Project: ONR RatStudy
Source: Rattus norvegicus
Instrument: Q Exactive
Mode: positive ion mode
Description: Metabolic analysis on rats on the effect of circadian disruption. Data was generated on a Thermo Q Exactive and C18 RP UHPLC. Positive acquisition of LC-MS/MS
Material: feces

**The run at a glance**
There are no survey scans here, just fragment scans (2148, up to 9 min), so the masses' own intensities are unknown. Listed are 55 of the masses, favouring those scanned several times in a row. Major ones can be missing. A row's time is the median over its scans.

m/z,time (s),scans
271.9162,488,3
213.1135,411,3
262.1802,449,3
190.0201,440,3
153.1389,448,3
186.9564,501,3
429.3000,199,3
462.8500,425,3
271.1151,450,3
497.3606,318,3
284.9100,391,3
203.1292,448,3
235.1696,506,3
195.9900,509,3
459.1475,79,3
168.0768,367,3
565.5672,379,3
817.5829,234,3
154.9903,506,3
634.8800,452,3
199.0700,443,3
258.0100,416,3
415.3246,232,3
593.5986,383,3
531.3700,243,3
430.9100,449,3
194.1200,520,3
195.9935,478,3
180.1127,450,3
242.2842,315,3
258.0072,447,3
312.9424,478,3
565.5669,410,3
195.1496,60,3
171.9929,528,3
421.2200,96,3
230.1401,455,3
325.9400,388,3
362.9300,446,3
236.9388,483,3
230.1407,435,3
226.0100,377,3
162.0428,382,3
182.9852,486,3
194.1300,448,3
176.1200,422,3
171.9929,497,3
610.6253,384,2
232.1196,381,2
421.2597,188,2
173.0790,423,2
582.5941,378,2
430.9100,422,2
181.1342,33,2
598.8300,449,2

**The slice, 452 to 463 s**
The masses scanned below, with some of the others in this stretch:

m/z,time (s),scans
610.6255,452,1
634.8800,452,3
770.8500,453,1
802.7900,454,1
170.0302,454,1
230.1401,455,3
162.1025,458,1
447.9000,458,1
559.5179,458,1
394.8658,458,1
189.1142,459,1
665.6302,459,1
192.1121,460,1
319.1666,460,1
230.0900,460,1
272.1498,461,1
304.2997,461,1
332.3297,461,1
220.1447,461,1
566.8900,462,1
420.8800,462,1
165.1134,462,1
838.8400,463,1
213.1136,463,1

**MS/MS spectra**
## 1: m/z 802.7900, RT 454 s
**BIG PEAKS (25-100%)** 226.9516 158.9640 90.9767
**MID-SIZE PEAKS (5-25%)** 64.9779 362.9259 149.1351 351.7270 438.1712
Likely salt cluster ion: C9H13O20Cl2Na11K+.

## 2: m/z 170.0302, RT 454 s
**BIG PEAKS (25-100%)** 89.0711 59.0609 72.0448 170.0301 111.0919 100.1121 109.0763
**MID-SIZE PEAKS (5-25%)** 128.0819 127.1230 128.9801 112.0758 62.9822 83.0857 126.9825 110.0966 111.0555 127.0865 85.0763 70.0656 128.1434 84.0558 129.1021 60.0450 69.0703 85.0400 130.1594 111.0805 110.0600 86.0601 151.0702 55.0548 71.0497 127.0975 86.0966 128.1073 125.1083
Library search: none. No formula scored well.

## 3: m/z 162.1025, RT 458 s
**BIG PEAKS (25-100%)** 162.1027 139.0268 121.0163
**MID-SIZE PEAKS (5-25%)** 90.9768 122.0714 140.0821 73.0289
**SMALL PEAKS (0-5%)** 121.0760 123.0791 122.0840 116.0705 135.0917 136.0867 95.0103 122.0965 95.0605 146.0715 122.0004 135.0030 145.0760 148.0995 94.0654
The ion is C9H12N3+. This scan alone may not settle the call.

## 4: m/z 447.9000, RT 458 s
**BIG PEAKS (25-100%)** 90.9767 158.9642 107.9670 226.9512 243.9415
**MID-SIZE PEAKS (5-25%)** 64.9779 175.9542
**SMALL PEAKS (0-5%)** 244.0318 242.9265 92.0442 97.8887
Reads as inorganic or metal-containing ion.

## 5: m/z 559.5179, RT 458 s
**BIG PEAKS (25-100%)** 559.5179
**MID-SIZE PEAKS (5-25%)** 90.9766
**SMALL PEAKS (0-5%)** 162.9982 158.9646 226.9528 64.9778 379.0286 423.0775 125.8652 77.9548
Reads as inorganic or metal-containing ion.

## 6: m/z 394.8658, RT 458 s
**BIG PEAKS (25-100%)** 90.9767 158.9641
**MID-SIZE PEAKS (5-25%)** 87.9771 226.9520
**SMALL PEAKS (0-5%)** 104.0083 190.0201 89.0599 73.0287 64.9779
Reads as inorganic or metal-containing ion.

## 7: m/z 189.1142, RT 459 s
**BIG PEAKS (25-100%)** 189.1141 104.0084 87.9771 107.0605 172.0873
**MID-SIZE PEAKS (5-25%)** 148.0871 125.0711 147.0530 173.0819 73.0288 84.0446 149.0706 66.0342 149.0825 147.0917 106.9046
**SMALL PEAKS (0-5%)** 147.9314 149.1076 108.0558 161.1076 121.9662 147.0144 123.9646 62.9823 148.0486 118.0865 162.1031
Tentative composition C10H13N4+.

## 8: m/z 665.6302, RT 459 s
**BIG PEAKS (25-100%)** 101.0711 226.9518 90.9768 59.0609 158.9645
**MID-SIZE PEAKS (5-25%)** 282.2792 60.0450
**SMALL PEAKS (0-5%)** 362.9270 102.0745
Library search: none. No formula scored well. Low-mass fragments fit 101.0711 C4H9N2O+, 60.0450 C2H6NO+, 59.0609 C2H7N2+.

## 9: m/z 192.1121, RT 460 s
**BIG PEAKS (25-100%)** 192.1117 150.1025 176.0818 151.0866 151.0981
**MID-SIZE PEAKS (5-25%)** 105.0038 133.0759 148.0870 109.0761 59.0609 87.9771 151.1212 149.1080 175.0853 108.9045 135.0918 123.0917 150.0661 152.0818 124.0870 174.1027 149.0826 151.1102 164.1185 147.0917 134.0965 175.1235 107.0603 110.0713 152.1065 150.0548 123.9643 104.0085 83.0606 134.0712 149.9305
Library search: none. Ranked ion formulas (unconfirmed): C10H14N3O+ 0.74. Top candidate: [M+H]+ of C10H13N3O. Assuming C10H14N3O+: assigned ions: 176.0818 C9H10N3O+, 174.1027 C10H12N3+, 164.1185 C9H14N3+, 152.1065 C9H14NO+, 152.0818 C7H10N3O+, 151.0866 C8H11N2O+, 150.1025 C8H12N3+, 150.0661 C7H8N3O+, 149.1080 C9H13N2+, 148.0870 C8H10N3+, 147.0917 C9H11N2+, 135.0918 C8H11N2+, 134.0965 C9H12N+, 134.0712 C7H8N3+, 133.0759 C8H9N2+, 124.0870 C6H10N3+, 123.0917 C7H11N2+, 110.0713 C5H8N3+, 109.0761 C6H9N2+, 107.0603 C6H7N2+, 83.0606 C4H7N2+, 59.0609 C2H7N2+. Losses from the precursor: NH3 to 175.0853, H2O to 174.1027, C2H2O to 150.1025, C3H6 to 150.0661.

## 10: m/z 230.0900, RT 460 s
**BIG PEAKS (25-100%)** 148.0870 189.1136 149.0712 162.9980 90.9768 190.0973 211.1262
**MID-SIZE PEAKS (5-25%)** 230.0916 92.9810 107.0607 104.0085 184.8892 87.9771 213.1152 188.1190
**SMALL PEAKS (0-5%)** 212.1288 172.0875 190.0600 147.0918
Tentative composition C10H13N3NaO2+. Another ion of the same compound would help confirm this.

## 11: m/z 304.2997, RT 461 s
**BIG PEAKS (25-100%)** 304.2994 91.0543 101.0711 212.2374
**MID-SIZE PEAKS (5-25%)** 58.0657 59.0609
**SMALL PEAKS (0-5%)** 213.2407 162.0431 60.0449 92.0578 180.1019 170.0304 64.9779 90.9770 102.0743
Tentatively Benzododecinium, CCCCCCCCCCCC[N+](C)(C)Cc1ccccc1 or a related isomer (C21H38N, [M]+).
Peaks:
- 58.0657: C3H8N+
- 91.0543: C7H7+
- 212.2374: C14H30N+
- 304.2994: precursor

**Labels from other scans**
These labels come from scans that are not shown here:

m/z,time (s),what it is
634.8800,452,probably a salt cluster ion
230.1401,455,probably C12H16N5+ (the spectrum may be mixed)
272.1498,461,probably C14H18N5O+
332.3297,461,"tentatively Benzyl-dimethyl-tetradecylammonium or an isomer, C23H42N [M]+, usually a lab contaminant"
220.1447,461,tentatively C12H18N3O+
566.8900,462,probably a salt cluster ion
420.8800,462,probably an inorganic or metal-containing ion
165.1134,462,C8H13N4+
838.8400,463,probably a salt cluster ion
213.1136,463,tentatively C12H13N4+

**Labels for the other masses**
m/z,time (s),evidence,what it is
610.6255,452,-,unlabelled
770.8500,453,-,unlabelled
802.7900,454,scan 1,probably a salt cluster ion
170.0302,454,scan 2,unlabelled
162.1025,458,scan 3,probably C9H12N3+
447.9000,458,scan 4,probably an inorganic or metal-containing ion
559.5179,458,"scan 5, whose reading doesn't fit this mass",unlabelled
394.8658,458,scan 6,probably an inorganic or metal-containing ion
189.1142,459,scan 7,tentatively C10H13N4+
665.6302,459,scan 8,unlabelled
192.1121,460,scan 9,unlabelled
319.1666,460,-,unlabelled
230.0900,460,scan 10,tentatively C10H13N3NaO2+
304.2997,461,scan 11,"tentatively Benzododecinium or an isomer, C21H38N [M]+, usually a lab contaminant"